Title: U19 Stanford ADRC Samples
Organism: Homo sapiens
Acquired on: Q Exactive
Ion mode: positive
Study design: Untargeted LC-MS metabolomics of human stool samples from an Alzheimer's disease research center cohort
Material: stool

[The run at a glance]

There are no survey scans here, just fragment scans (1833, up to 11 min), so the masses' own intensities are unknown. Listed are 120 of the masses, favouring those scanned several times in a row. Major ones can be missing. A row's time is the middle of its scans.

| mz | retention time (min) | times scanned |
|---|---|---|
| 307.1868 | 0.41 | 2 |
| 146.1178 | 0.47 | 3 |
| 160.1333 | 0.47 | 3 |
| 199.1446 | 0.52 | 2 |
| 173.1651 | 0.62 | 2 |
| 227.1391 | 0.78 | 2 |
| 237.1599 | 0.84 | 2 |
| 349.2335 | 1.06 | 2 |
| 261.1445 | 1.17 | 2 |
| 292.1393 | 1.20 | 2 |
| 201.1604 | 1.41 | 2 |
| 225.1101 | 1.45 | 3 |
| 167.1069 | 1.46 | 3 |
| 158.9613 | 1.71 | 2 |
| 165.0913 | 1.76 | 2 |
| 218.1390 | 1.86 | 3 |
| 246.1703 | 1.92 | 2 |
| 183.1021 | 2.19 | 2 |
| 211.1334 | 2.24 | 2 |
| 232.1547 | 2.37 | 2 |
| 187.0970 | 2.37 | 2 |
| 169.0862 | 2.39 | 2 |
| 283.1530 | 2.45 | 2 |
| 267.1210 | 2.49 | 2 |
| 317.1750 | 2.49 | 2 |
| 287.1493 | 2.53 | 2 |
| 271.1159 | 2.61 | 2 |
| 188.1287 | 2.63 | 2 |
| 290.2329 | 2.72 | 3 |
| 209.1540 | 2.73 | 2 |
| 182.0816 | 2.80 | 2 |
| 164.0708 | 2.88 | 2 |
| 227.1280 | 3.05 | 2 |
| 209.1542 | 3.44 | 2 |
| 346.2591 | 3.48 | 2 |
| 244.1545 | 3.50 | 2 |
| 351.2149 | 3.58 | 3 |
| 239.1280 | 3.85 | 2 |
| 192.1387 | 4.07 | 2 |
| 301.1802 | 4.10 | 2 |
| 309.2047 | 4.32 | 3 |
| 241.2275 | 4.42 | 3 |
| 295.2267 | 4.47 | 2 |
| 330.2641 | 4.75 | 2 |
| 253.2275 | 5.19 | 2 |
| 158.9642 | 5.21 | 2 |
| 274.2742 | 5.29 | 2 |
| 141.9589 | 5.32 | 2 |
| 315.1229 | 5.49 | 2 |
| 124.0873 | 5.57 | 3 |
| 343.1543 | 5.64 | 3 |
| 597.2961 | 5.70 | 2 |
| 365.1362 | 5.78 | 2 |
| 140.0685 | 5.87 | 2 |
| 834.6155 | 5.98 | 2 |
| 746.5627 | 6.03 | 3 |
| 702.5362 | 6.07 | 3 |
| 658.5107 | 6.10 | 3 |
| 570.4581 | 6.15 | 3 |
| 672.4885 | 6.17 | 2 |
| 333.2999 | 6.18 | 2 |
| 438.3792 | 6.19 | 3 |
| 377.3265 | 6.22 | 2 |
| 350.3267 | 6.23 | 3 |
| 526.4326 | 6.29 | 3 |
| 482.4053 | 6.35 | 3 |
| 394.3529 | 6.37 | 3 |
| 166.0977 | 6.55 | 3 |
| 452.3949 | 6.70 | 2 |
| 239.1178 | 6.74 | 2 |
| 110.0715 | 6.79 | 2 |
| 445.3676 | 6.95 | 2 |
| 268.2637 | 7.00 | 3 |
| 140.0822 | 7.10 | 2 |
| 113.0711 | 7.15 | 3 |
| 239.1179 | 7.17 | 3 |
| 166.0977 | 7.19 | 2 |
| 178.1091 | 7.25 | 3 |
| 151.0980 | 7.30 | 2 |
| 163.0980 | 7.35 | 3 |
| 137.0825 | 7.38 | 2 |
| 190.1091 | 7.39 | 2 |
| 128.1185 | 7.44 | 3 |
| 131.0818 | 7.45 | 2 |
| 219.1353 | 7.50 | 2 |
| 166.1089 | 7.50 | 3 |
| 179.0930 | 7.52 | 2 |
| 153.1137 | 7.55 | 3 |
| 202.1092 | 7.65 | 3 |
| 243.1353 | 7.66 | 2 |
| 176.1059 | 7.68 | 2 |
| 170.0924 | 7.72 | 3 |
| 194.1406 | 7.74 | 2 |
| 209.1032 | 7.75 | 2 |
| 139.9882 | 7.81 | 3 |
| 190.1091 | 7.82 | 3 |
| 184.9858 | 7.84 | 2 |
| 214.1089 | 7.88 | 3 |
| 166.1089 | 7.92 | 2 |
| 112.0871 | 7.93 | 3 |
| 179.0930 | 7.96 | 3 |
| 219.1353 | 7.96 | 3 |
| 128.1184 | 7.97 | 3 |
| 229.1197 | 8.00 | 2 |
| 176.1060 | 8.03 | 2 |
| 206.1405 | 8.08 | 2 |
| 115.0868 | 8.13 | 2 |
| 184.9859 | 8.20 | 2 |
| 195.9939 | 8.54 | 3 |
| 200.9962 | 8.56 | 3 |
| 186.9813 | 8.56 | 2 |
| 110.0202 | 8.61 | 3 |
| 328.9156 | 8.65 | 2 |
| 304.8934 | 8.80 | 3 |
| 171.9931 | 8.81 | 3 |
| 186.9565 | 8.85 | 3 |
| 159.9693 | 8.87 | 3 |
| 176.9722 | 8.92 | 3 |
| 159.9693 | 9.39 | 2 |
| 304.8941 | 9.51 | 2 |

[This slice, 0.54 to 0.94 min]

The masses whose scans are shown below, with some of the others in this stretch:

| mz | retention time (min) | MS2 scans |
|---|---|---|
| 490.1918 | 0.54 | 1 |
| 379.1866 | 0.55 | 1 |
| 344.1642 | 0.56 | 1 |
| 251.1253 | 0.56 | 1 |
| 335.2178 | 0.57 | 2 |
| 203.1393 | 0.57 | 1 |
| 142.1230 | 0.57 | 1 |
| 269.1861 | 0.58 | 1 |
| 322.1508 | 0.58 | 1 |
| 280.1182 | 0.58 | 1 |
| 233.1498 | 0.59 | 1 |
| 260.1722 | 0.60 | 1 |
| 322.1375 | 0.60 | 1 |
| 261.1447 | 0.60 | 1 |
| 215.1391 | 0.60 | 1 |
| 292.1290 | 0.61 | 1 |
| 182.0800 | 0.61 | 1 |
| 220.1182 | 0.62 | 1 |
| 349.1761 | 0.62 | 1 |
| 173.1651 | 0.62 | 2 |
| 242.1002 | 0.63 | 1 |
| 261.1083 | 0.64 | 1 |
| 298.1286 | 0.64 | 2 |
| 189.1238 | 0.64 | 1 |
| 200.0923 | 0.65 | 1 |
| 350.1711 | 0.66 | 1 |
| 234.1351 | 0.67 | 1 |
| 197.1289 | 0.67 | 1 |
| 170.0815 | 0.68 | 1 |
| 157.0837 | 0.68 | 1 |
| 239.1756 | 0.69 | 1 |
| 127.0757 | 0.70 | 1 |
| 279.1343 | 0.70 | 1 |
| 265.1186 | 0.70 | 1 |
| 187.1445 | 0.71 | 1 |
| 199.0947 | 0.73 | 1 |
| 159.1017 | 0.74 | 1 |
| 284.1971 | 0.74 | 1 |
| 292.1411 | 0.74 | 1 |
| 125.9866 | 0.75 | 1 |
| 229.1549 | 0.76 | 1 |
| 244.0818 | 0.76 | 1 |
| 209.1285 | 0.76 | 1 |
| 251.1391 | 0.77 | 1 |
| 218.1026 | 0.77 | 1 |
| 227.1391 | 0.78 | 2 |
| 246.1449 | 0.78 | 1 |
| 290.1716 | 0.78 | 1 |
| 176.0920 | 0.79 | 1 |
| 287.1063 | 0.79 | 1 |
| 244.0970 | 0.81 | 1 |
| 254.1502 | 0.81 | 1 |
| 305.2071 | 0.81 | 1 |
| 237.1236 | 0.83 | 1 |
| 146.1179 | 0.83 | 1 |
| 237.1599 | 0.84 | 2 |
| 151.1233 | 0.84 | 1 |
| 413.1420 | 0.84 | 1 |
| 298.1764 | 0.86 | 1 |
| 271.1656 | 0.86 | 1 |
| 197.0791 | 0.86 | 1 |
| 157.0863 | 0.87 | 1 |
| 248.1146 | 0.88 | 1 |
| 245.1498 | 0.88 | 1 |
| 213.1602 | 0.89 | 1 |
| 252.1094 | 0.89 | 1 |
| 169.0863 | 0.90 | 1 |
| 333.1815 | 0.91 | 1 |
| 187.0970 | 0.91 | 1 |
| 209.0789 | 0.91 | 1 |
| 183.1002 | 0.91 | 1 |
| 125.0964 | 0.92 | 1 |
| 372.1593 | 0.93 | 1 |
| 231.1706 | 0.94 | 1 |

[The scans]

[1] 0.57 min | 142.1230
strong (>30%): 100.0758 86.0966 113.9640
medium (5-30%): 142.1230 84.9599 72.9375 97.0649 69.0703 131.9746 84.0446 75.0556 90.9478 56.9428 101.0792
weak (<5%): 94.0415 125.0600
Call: Likely formula C8H15NO ([M+H]+, ion C8H16NO+).
Assigned peaks: m/z 142.1230 precursor; m/z 100.0758 C5H10NO+ (C3H6 lost); m/z 97.0649 C6H9O+ (C2H7N lost); m/z 86.0966 C5H12N+ (C3H4O lost); m/z 84.0446 C4H6NO+ (C4H10 lost); m/z 69.0703 C5H9+ (C3H7NO lost)

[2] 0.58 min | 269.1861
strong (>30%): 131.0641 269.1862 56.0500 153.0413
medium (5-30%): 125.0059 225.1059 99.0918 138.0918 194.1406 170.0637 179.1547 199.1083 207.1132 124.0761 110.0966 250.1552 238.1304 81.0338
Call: Small ions: 138.0918 C8H12NO+, 124.0761 C7H10NO+, 110.0966 C7H12N+, 99.0918 C5H11N2+, 81.0338 C5H5O+, 56.0500 C3H6N+. No formula scored well. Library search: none.

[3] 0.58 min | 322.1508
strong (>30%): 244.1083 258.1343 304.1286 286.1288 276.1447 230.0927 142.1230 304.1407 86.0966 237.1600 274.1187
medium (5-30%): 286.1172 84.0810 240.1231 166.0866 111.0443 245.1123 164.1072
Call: Likely formula C13H23NO8 ([M+H]+, ion C13H24NO8+). A better scan would help confirm this.
Assigned peaks: m/z 304.1407 C13H22NO7+ (H2O lost); m/z 286.1288 C13H20NO6+ (2 H2O lost); m/z 276.1447 C12H22NO6+ (CH2O2 lost); m/z 258.1343 C12H20NO5+ (CH2O2 + H2O lost); m/z 240.1231 C12H18NO4+; m/z 166.0866 C9H12NO2+; m/z 164.1072 C10H14NO+; m/z 142.1230 C8H16NO+ (C5H8O7 lost); m/z 111.0443 C6H7O2+; m/z 86.0966 C5H12N+; m/z 84.0810 C5H10N+

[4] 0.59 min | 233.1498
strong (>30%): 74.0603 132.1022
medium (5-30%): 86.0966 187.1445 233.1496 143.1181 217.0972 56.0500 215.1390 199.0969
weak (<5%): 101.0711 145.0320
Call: Likely formula C10H20N2O4 ([M+H]+, ion C10H21N2O4+). Class: Carboxylic acids and derivatives.
Assigned peaks: m/z 233.1496 precursor; m/z 215.1390 C10H19N2O3+ (H2O lost); m/z 187.1445 C9H19N2O2+ (CH2O2 lost); m/z 143.1181 C7H15N2O+ (C3H6O3 lost); m/z 132.1022 C6H14NO2+ (C4H7NO2 lost); m/z 101.0711 C4H9N2O+ (C6H12O3 lost); m/z 86.0966 C5H12N+ (C5H9NO4 lost); m/z 74.0603 C3H8NO+ (C7H13NO3 lost); m/z 56.0500 C3H6N+ (C7H15NO4 lost)

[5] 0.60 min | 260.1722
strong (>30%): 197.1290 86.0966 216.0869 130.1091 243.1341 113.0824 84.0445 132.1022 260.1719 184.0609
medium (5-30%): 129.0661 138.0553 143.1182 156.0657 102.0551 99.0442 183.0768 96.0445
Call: Small ions: 143.1182 C7H15N2O+, 129.0661 C5H9N2O2+, 113.0824 C4H9N4+, 86.0966 C5H12N+, 84.0445 C4H6NO+. Often a marker: 86.0966 (leucine or isoleucine immonium), 84.0445 (glutamate or glutamine fragment); isomers are possible. No formula scored well. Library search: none.

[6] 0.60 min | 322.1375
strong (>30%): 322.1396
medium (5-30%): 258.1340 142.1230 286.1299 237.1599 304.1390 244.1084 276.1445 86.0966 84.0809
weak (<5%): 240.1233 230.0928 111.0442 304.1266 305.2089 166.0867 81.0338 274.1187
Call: Losses from the precursor: H2O to 304.1266. Small ions: 142.1230 C8H16NO+, 86.0966 C5H12N+, 84.0809 C5H10N+, 81.0338 C5H5O+. Often a marker: 86.0966 (leucine or isoleucine immonium), 84.0809 (lysine or pipecolate immonium); isomers are possible. No formula scored well. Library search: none.

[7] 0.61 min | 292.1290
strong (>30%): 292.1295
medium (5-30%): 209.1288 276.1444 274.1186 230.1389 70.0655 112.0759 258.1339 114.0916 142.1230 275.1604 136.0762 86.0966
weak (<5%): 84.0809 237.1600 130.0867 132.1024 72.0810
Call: Losses from the precursor: H2O to 274.1186. Small ions: 142.1230 C8H16NO+, 136.0762 C8H10NO+, 132.1024 C6H14NO2+, 130.0867 C6H12NO2+, 114.0916 C6H12NO+, 112.0759 C6H10NO+, 86.0966 C5H12N+, 84.0809 C5H10N+, 72.0810 C4H10N+, 70.0655 C4H8N+. Often a marker: 136.0762 (tyrosine immonium), 86.0966 (leucine or isoleucine immonium), 84.0809 (lysine or pipecolate immonium); isomers are possible. No formula scored well. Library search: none.

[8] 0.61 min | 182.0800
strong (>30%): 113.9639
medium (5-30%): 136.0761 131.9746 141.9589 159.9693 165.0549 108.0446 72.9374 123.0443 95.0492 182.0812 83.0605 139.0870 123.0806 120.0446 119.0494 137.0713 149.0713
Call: Ion formula probably C7H13NNaO3+. This spectrum alone may not be enough to confirm it. Some main peaks are unassigned, so the spectrum may be mixed.

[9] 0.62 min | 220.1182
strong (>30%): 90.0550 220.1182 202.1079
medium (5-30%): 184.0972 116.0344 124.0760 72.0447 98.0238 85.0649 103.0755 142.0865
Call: Putatively pantothenic acid (C9H17NO5, [M+H]+): CC(C)(CO)C(O)C(=O)NCCC(=O)O. (Organooxygen compounds).
Assigned peaks: m/z 220.1182 precursor; m/z 202.1079 C9H16NO4+ (H2O lost); m/z 184.0972 C9H14NO3+ (2 H2O lost); m/z 142.0865 C7H12NO2+ (C2H6O3 lost); m/z 124.0760 C7H10NO+; m/z 116.0344 C4H6NO3+ (piece *C(=O)NCCC(=O)O); m/z 103.0755 C5H11O2+ (piece *C(O)C(C)(C)CO); m/z 98.0238 C4H4NO2+; m/z 90.0550 C3H8NO2+ (C6H10O3 lost); m/z 85.0649 C5H9O+ (C4H9NO4 lost); m/z 72.0447 C3H6NO+ (C6H12O4 lost)

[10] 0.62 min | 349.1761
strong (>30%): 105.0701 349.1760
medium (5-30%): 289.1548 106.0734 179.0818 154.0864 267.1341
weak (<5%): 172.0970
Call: Ion formula probably C18H25N2O5+.
Assigned peaks: m/z 349.1760 precursor; m/z 289.1548 C16H21N2O3+ (C2H4O2 lost); m/z 267.1341 C13H19N2O4+ (C5H6O lost); m/z 179.0818 C9H11N2O2+ (C9H14O3 lost); m/z 172.0970 C8H14NO3+ (C10H11NO2 lost); m/z 154.0864 C8H12NO2+ (C10H13NO3 lost); m/z 105.0701 C8H9+

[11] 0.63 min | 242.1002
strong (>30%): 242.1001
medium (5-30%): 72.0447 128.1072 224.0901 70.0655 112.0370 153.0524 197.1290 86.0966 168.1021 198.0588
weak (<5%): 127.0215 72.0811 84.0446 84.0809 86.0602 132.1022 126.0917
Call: Appears at about the same time as scan 9, and the two masses fit one molecule, C9H17NO5, as [M+H]+ there and [M+Na]+ here. That would make the ion C9H17NNaO5+.
Assigned peaks: m/z 242.1001 precursor; m/z 224.0901 C9H15NNaO4+ (H2O lost); m/z 168.1021 C9H14NO2+; m/z 153.0524 C6H10NaO3+ (C3H7NO2 lost); m/z 132.1022 C6H14NO2+ (C3H3NaO3 lost); m/z 128.1072 C7H14NO+ (C2H3NaO4 lost); m/z 126.0917 C7H12NO+ (C2H5NaO4 lost); m/z 112.0370 C3H7NNaO2+ (C6H10O3 lost); m/z 86.0966 C5H12N+ (C4H5NaO5 lost); m/z 86.0602 C4H8NO+ (C5H9NaO4 lost); m/z 84.0809 C5H10N+ (C4H7NaO5 lost); m/z 84.0446 C4H6NO+ (C5H11NaO4 lost); m/z 72.0811 C4H10N+ (C5H7NaO5 lost); m/z 72.0447 C3H6NO+ (C6H11NaO4 lost); m/z 70.0655 C4H8N+ (C5H9NaO5 lost)
Structure candidates for C9H17NO5 [M+Na]+, most likely first: pantothenic acid, CC(C)(CO)C(O)C(=O)NCCC(=O)O 0.20; something else 0.80

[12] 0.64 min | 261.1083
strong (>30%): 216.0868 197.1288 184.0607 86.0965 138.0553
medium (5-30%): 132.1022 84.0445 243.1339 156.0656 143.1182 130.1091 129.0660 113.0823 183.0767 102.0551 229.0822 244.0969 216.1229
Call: Ion formula probably C10H17N2O6+. Class: Carboxylic acids and derivatives.
Assigned peaks: m/z 229.0822 C9H13N2O5+ (CH4O lost); m/z 216.0868 C9H14NO5+ (CH3NO lost); m/z 184.0607 C8H10NO4+ (C2H7NO2 lost); m/z 183.0767 C8H11N2O3+ (C2H6O3 lost); m/z 156.0656 C7H10NO3+ (C3H7NO3 lost); m/z 143.1182 C7H15N2O+ (C3H2O5 lost); m/z 138.0553 C7H8NO2+ (C3H9NO4 lost); m/z 132.1022 C6H14NO2+ (C4H3NO4 lost); m/z 129.0660 C5H9N2O2+ (C5H8O4 lost); m/z 102.0551 C4H8NO2+ (C6H9NO4 lost); m/z 86.0965 C5H12N+ (C5H5NO6 lost); m/z 84.0445 C4H6NO+ (C6H11NO5 lost)

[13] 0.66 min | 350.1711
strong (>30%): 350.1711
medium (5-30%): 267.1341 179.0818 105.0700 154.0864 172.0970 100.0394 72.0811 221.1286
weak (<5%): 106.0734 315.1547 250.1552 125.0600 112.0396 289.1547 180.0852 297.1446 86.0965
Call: Losses from the precursor: C5H7NO3 to 221.1286. Formula candidates: C17H24N3O5+ 0.62. Top candidate: [M+H]+ of C17H23N3O5. Under C17H24N3O5+: assigned product ions: 297.1446 C14H21N2O5+, 289.1547 C16H21N2O3+, 267.1341 C13H19N2O4+, 250.1552 C13H20N3O2+, 221.1286 C12H17N2O2+, 179.0818 C9H11N2O2+, 172.0970 C8H14NO3+, 154.0864 C8H12NO2+, 125.0600 C7H9O2+, 112.0396 C5H6NO2+, 105.0700 C8H9+, 100.0394 C4H6NO2+, 86.0965 C5H12N+, 72.0811 C4H10N+. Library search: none.

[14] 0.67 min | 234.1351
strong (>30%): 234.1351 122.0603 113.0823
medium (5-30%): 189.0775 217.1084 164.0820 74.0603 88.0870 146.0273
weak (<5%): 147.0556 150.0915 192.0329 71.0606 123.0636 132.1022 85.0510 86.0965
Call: Likely formula C11H15N5O ([M+H]+, ion C11H16N5O+). Class: Phenols.
Assigned peaks: m/z 234.1351 precursor; m/z 217.1084 C11H13N4O+ (NH3 lost); m/z 189.0775 C9H9N4O+ (C2H7N lost); m/z 164.0820 C8H10N3O+ (C3H6N2 lost); m/z 150.0915 C9H12NO+ (C2H4N4 lost); m/z 147.0556 C8H7N2O+ (C3H9N3 lost); m/z 122.0603 C7H8NO+ (C4H8N4 lost); m/z 113.0823 C4H9N4+ (C7H7NO lost); m/z 88.0870 C3H10N3+ (C8H6N2O lost); m/z 86.0965 C5H12N+ (C6H4N4O lost); m/z 74.0603 C3H8NO+ (C8H8N4 lost); m/z 71.0606 C3H7N2+ (C8H9N3O lost)
Structure candidates for C11H15N5O [M+H]+, most likely first: CN(C)C1=NC(c2ccc(O)cc2)N=C(N)N1 0.21; CCN=C1NC(N)=NC(c2ccc(O)cc2)N1 0.11; something else 0.68

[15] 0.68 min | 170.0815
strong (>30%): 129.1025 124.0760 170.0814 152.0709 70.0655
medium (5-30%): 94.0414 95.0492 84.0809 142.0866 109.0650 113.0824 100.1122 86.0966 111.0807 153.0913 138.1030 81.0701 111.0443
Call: Ion formula C8H12NO3+; adduct and structure open.
Assigned peaks: m/z 170.0814 precursor; m/z 152.0709 C8H10NO2+ (H2O lost); m/z 142.0866 C7H12NO2+ (CO lost); m/z 124.0760 C7H10NO+ (CH2O2 lost); m/z 111.0807 C7H11O+ (CHNO2 lost); m/z 111.0443 C6H7O2+ (C2H5NO lost); m/z 109.0650 C7H9O+ (CH3NO2 lost); m/z 95.0492 C6H7O+ (C2H5NO2 lost); m/z 94.0414 C6H6O+•; m/z 86.0966 C5H12N+ (C3O3 lost); m/z 84.0809 C5H10N+ (C3H2O3 lost); m/z 81.0701 C6H9+ (C2H3NO3 lost); m/z 70.0655 C4H8N+ (C4H4O3 lost)

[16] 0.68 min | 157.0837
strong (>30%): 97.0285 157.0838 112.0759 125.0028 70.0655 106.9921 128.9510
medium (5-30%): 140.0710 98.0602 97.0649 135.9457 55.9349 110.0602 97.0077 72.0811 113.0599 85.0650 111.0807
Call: Small ions: 113.0599 C6H9O2+, 112.0759 C6H10NO+, 110.0602 C6H8NO+, 98.0602 C5H8NO+, 97.0285 C5H5O2+, 85.0650 C5H9O+. No formula scored well. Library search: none.

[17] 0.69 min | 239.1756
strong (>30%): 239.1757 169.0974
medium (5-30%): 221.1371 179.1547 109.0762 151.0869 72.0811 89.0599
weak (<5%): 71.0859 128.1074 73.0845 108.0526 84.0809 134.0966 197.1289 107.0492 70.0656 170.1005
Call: Ion formula probably C13H23N2O2+.
Assigned peaks: m/z 239.1757 precursor; m/z 197.1289 C10H17N2O2+ (C3H6 lost); m/z 179.1547 C11H19N2+ (C2H4O2 lost); m/z 169.0974 C8H13N2O2+ (C5H10 lost); m/z 151.0869 C8H11N2O+ (C5H12O lost); m/z 134.0966 C9H12N+ (C4H11NO2 lost); m/z 128.1074 C7H14NO+ (C6H9NO lost); m/z 109.0762 C6H9N2+ (C7H14O2 lost); m/z 107.0492 C7H7O+ (C6H16N2O lost); m/z 84.0809 C5H10N+ (C8H13NO2 lost); m/z 72.0811 C4H10N+ (C9H13NO2 lost); m/z 71.0859 C5H11+ (C8H12N2O2 lost); m/z 70.0656 C4H8N+ (C9H15NO2 lost)

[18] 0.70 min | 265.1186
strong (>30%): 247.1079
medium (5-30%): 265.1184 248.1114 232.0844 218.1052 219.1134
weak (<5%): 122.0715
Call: Likely formula C13H16N2O4 ([M+H]+, ion C13H17N2O4+).
Assigned peaks: m/z 265.1184 precursor; m/z 247.1079 C13H15N2O3+ (H2O lost); m/z 232.0844 C12H12N2O3+•; m/z 219.1134 C12H15N2O2+ (CH2O2 lost)
Structure candidates for C13H16N2O4 [M+H]+, most likely first: COc1cc2c(cc1O)NC(O)C1CCCN1C2=O 0.19; Cc1c(CO)c2c(n1C)C(=O)C=C(NCCO)C2=O 0.05; something else 0.76

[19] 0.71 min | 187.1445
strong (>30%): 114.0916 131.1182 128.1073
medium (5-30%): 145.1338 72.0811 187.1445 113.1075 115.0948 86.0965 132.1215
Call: Ion formula C9H19N2O2+; adduct and structure open. Class: Carboxylic acids and derivatives.
Assigned peaks: m/z 187.1445 precursor; m/z 145.1338 C7H17N2O+ (C2H2O lost); m/z 131.1182 C6H15N2O+ (C3H4O lost); m/z 128.1073 C7H14NO+ (C2H5NO lost); m/z 114.0916 C6H12NO+ (C3H7NO lost); m/z 113.1075 C6H13N2+ (C3H6O2 lost); m/z 86.0965 C5H12N+ (C4H7NO2 lost); m/z 72.0811 C4H10N+ (C5H9NO2 lost)

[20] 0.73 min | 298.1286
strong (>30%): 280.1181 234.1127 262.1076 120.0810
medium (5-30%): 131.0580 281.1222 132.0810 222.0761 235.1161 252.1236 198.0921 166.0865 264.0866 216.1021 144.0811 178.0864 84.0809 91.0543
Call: Likely formula C14H19NO6 ([M+H]+, ion C14H20NO6+). Class: Carboxylic acids and derivatives.
Assigned peaks: m/z 280.1181 C14H18NO5+ (H2O lost); m/z 264.0866 C13H14NO5+; m/z 262.1076 C14H16NO4+ (2 H2O lost); m/z 252.1236 C13H18NO4+ (CH2O2 lost); m/z 234.1127 C13H16NO3+ (CH2O2 + H2O lost); m/z 222.0761 C11H12NO4+ (C3H8O2 lost); m/z 216.1021 C13H14NO2+; m/z 198.0921 C13H12NO+; m/z 178.0864 C10H12NO2+ (C4H8O4 lost); m/z 166.0865 C9H12NO2+ (C5H8O4 lost); m/z 144.0811 C10H10N+ (C4H10O6 lost); m/z 132.0810 C9H10N+ (C5H10O6 lost); m/z 120.0810 C8H10N+ (C6H10O6 lost); m/z 91.0543 C7H7+; m/z 84.0809 C5H10N+
Structure candidates for C14H19NO6 [M+H]+, most likely first: O=C(O)C(Cc1ccccc1)NCC1(O)OCC(O)C1O 0.24; O=C(O)C(Cc1ccccc1)NCC(=O)C(O)C(O)CO 0.19; something else 0.57

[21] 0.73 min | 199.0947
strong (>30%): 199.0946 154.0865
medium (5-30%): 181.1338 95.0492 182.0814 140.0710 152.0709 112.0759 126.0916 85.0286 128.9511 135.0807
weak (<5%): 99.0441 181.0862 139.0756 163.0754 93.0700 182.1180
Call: Ion formula C8H16NaO4+; adduct and structure open. Another ion of the same compound would help confirm this.

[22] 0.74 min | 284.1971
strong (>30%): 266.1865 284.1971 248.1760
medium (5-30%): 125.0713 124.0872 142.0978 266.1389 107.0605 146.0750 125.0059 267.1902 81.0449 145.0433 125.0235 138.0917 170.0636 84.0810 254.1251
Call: Ion formula probably C14H26N3O3+.
Assigned peaks: m/z 284.1971 precursor; m/z 266.1865 C14H24N3O2+ (H2O lost); m/z 248.1760 C14H22N3O+ (2 H2O lost); m/z 142.0978 C6H12N3O+ (C8H14O2 lost); m/z 138.0917 C8H12NO+ (C6H14N2O2 lost); m/z 125.0713 C6H9N2O+ (C8H17NO2 lost); m/z 125.0235 C6H5O3+ (C8H21N3 lost); m/z 124.0872 C6H10N3+ (C8H16O3 lost); m/z 107.0605 C6H7N2+ (C8H19NO3 lost); m/z 84.0810 C5H10N+; m/z 81.0449 C4H5N2+
Structure candidates for C14H25N3O3 [M+H]+, most likely first: CCC(O)CCCCC(=O)NC(CO)Cc1cnc[nH]1 (in silico) 0.10; O=C(CCCCCCCO)NC(CO)Cc1cnc[nH]1 (in silico) 0.05; something else 0.85

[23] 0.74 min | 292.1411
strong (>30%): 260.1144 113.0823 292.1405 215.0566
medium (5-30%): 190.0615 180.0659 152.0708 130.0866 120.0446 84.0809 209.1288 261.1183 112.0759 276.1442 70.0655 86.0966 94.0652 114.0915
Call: Ion formula probably C12H22NO7+. A better scan would help confirm this.
Assigned peaks: m/z 292.1405 precursor; m/z 260.1144 C11H18NO6+ (CH4O lost); m/z 180.0659 C9H10NO3+; m/z 152.0708 C8H10NO2+; m/z 130.0866 C6H12NO2+ (C6H10O5 lost); m/z 120.0446 C7H6NO+; m/z 114.0915 C6H12NO+ (C6H10O6 lost); m/z 112.0759 C6H10NO+ (C6H12O6 lost); m/z 94.0652 C6H8N+ (C6H14O7 lost); m/z 86.0966 C5H12N+; m/z 84.0809 C5H10N+; m/z 70.0655 C4H8N+

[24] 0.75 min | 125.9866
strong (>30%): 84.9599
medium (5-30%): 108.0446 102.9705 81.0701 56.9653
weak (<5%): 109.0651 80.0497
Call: Probably not a sample metabolite as such: calcium adduct ion, CaC3H4NO2+.

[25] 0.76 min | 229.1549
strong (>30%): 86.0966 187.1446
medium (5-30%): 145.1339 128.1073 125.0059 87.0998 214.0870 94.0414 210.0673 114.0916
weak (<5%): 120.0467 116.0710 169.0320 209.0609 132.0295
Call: Likely formula C11H20N2O3 ([M+H]+, ion C11H21N2O3+). Class: Carboxylic acids and derivatives.
Assigned peaks: m/z 187.1446 C9H19N2O2+ (C2H2O lost); m/z 145.1339 C7H17N2O+ (C4H4O2 lost); m/z 128.1073 C7H14NO+ (C4H7NO2 lost); m/z 116.0710 C5H10NO2+ (C6H11NO lost); m/z 114.0916 C6H12NO+ (C5H9NO2 lost); m/z 86.0966 C5H12N+ (C6H9NO3 lost)

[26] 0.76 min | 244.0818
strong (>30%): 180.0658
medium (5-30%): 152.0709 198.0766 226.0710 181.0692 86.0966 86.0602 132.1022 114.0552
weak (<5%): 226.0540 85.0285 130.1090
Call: Likely formula C10H13NO6 ([M+H]+, ion C10H14NO6+). Class: Carboxylic acids and derivatives.
Assigned peaks: m/z 226.0710 C10H12NO5+ (H2O lost); m/z 198.0766 C9H12NO4+ (CH2O2 lost); m/z 180.0658 C9H10NO3+ (CH2O2 + H2O lost); m/z 152.0709 C8H10NO2+ (C2H4O4 lost); m/z 114.0552 C5H8NO2+ (C5H6O4 lost); m/z 86.0602 C4H8NO+ (C6H6O5 lost); m/z 85.0285 C4H5O2+ (C6H9NO4 lost)
Structure candidates for C10H13NO6 [M+H]+, most likely first: 2-(2,6-dioxopiperidin-1-yl)pentanedioic acid, O=C(O)CCC(C(=O)O)N1C(=O)CCCC1=O 0.09; Cc1cc(O)n(C(CCC(=O)O)C(=O)O)c1O (in silico) 0.04; something else 0.87

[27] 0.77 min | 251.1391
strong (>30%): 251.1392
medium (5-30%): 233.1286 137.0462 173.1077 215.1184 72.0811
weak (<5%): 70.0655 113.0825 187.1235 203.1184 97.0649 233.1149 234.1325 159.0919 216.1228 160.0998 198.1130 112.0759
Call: Likely formula C13H18N2O3 ([M+H]+, ion C13H19N2O3+).
Assigned peaks: m/z 251.1392 precursor; m/z 233.1286 C13H17N2O2+ (H2O lost); m/z 215.1184 C13H15N2O+ (2 H2O lost); m/z 203.1184 C12H15N2O+ (CH4O2 lost); m/z 198.1130 C10H16NO3+ (C3H3N lost); m/z 187.1235 C12H15N2+ (CH2O2 + H2O lost); m/z 173.1077 C11H13N2+ (C2H6O3 lost); m/z 160.0998 C10H12N2+•; m/z 159.0919 C10H11N2+ (C3H8O3 lost); m/z 112.0759 C6H10NO+ (C7H9NO2 lost); m/z 97.0649 C6H9O+ (C7H10N2O2 lost); m/z 72.0811 C4H10N+ (C9H9NO3 lost); m/z 70.0655 C4H8N+ (C9H11NO3 lost)

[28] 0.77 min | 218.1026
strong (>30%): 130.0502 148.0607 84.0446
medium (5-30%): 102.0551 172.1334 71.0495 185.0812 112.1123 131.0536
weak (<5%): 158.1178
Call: Likely formula C9H15NO5 ([M+H]+, ion C9H16NO5+). Class: Carboxylic acids and derivatives.
Assigned peaks: m/z 148.0607 C5H10NO4+ (C4H6O lost); m/z 130.0502 C5H8NO3+ (C4H8O2 lost); m/z 112.1123 C7H14N+ (C2H2O5 lost); m/z 102.0551 C4H8NO2+ (C5H8O3 lost); m/z 84.0446 C4H6NO+ (C5H10O4 lost); m/z 71.0495 C4H7O+ (C5H9NO4 lost)
Structure candidates for C9H15NO5 [M+H]+, most likely first: 2-(butanoylamino)pentanedioic acid, CCCC(=O)NC(CCC(=O)O)C(=O)O 0.43; something else 0.57

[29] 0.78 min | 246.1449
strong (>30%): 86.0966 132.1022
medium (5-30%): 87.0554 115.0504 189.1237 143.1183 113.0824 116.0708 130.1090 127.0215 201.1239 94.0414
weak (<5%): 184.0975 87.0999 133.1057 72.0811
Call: Tentatively Gly-Gly-Leu, CC(C)CC(NC(=O)CNC(=O)CN)C(=O)O or a related isomer (C10H19N3O4, [M+H]+). Class: Carboxylic acids and derivatives.
Assigned peaks: m/z 201.1239 C9H17N2O3+ (CH3NO lost); m/z 189.1237 C8H17N2O3+ (C2H3NO lost); m/z 184.0975 C9H14NO3+ (CH6N2O lost); m/z 143.1183 C7H15N2O+ (C3H5NO3 lost); m/z 132.1022 C6H14NO2+ (C4H6N2O2 lost); m/z 116.0708 C5H10NO2+ (C5H10N2O2 lost); m/z 115.0504 C4H7N2O2+ (C6H13NO2 lost); m/z 87.0554 C3H7N2O+ (C7H13NO3 lost); m/z 86.0966 C5H12N+ (C5H8N2O4 lost); m/z 72.0811 C4H10N+ (C6H10N2O4 lost)

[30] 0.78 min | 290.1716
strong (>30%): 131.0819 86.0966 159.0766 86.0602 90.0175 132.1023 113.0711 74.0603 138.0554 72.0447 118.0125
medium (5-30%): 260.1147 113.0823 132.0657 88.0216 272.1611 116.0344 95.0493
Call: Ion formula probably C12H24N3O5+.
Assigned peaks: m/z 272.1611 C12H22N3O4+ (H2O lost); m/z 159.0766 C6H11N2O3+ (C6H13NO2 lost); m/z 138.0554 C7H8NO2+; m/z 132.1023 C6H14NO2+ (C6H10N2O3 lost); m/z 132.0657 C5H10NO3+ (C7H14N2O2 lost); m/z 131.0819 C5H11N2O2+ (C7H13NO3 lost); m/z 116.0344 C4H6NO3+ (C8H18N2O2 lost); m/z 113.0711 C5H9N2O+ (C7H15NO4 lost); m/z 95.0493 C6H7O+ (C6H17N3O4 lost); m/z 86.0966 C5H12N+; m/z 86.0602 C4H8NO+; m/z 74.0603 C3H8NO+; m/z 72.0447 C3H6NO+
Structure candidates for C12H23N3O5 [M+H]+, most likely first: Thr-Gly-Ile, CCC(C)C(NC(=O)CNC(=O)C(N)C(C)O)C(=O)O 0.05; Thr-Gly-Leu, CC(C)CC(NC(=O)CNC(=O)C(N)C(C)O)C(=O)O 0.05; Gly-Thr-Leu, CC(C)CC(NC(=O)C(NC(=O)CN)C(C)O)C(=O)O 0.04; something else 0.86

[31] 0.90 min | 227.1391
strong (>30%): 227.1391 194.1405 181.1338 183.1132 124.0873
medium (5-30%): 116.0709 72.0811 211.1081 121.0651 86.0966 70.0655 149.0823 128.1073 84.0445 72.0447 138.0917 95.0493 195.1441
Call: Ion formula probably C11H19N2O3+.
Assigned peaks: m/z 227.1391 precursor; m/z 211.1081 C10H15N2O3+ (CH4 lost); m/z 183.1132 C9H15N2O2+ (C2H4O lost); m/z 181.1338 C10H17N2O+ (CH2O2 lost); m/z 138.0917 C8H12NO+ (C3H7NO2 lost); m/z 128.1073 C7H14NO+ (C4H5NO2 lost); m/z 121.0651 C8H9O+ (C3H10N2O2 lost); m/z 116.0709 C5H10NO2+ (C6H9NO lost); m/z 95.0493 C6H7O+ (C5H12N2O2 lost); m/z 86.0966 C5H12N+ (C6H7NO3 lost); m/z 84.0445 C4H6NO+ (C7H13NO2 lost); m/z 72.0811 C4H10N+ (C7H9NO3 lost); m/z 72.0447 C3H6NO+ (C8H13NO2 lost); m/z 70.0655 C4H8N+ (C7H11NO3 lost)

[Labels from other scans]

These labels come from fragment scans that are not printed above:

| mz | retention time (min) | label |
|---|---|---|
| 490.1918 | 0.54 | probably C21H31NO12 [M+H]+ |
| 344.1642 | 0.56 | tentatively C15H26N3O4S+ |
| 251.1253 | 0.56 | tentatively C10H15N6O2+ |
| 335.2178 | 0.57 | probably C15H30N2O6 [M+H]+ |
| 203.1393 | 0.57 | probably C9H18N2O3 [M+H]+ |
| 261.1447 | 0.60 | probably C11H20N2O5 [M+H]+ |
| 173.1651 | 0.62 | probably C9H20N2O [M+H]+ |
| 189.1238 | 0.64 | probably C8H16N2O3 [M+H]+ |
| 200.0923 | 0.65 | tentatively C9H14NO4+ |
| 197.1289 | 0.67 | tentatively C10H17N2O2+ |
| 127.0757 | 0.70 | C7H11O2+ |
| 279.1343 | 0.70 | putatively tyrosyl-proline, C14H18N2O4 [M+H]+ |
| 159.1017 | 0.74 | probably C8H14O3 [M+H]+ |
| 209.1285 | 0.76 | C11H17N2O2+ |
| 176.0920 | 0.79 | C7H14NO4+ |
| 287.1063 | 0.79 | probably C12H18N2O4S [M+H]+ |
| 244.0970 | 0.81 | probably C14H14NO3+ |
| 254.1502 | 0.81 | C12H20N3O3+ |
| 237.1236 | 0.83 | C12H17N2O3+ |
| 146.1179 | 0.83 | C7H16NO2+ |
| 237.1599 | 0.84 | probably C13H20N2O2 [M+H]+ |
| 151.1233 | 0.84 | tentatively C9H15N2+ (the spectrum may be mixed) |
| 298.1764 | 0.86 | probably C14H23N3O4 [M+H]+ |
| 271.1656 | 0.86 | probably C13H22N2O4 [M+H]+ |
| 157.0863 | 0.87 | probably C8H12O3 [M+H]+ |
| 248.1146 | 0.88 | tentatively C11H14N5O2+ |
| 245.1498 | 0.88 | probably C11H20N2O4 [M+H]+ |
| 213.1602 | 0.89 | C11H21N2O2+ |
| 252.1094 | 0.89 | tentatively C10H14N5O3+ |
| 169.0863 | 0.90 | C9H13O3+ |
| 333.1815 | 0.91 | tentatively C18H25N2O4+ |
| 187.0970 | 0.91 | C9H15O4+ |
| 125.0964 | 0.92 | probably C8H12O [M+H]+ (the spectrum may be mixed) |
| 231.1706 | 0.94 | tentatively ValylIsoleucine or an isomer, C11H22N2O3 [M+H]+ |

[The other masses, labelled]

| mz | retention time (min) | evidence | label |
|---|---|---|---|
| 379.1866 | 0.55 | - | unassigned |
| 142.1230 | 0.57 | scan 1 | probably C8H15NO [M+H]+ |
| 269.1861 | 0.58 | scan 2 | unassigned |
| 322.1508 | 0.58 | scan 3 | probably C13H23NO8 [M+H]+ |
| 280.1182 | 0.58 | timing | probably [M+H-H2O]+ of the molecule that gives 298.1286 (C14H19NO6) |
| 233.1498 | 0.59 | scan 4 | probably C10H20N2O4 [M+H]+ |
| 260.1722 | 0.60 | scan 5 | unassigned |
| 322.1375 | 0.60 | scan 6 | unassigned |
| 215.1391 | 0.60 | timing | probably [M+H-H2O]+ of the molecule that gives 233.1498 (C10H20N2O4) |
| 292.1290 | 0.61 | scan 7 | unassigned |
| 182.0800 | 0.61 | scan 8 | tentatively C7H13NNaO3+ (the spectrum may be mixed) |
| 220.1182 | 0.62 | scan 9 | putatively pantothenic acid, C9H17NO5 [M+H]+ |
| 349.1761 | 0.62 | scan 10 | tentatively C18H25N2O5+ |
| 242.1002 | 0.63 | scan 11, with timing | probably [M+Na]+ of the molecule that gives 220.1182 (putatively pantothenic acid) |
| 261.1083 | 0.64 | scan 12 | tentatively C10H17N2O6+ |
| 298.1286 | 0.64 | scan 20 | probably C14H19NO6 [M+H]+ |
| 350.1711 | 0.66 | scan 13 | unassigned |
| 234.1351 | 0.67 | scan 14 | probably C11H15N5O [M+H]+ |
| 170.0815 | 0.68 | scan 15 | C8H12NO3+ |
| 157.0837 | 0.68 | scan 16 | unassigned |
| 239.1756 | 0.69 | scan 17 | tentatively C13H23N2O2+ |
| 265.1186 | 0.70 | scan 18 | probably C13H16N2O4 [M+H]+ |
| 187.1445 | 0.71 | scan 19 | C9H19N2O2+ |
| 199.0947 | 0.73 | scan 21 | probably C8H16NaO4+ |
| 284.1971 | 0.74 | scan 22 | tentatively C14H26N3O3+ |
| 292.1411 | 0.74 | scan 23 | tentatively C12H22NO7+ |
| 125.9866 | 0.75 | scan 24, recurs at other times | probably a calcium adduct ion (perhaps background, or a peak's tail) |
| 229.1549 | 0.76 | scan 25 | probably C11H20N2O3 [M+H]+ |
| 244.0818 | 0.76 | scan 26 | probably C10H13NO6 [M+H]+ |
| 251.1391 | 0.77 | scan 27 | probably C13H18N2O3 [M+H]+ |
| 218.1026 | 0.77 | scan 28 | probably C9H15NO5 [M+H]+ |
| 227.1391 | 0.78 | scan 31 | tentatively C11H19N2O3+ |
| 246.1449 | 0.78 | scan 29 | tentatively Gly-Gly-Leu or an isomer, C10H19N3O4 [M+H]+ |
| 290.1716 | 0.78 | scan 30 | tentatively C12H24N3O5+ |
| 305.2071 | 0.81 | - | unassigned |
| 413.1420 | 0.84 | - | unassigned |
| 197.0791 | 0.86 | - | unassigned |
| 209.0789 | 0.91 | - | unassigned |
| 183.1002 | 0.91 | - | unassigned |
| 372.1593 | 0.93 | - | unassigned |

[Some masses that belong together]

- At 0.59 min, 2 masses probably come from one molecule, C10H20N2O4: 233.1498 [M+H]+ and 215.1391 [M+H-H2O]+.
- At 0.62 min, 2 masses probably come from one molecule, putatively pantothenic acid (C9H17NO5): 220.1182 [M+H]+ and 242.1002 [M+Na]+.
- At 0.64 min, 2 masses probably come from one molecule, C14H19NO6: 298.1286 [M+H]+ and 280.1182 [M+H-H2O]+.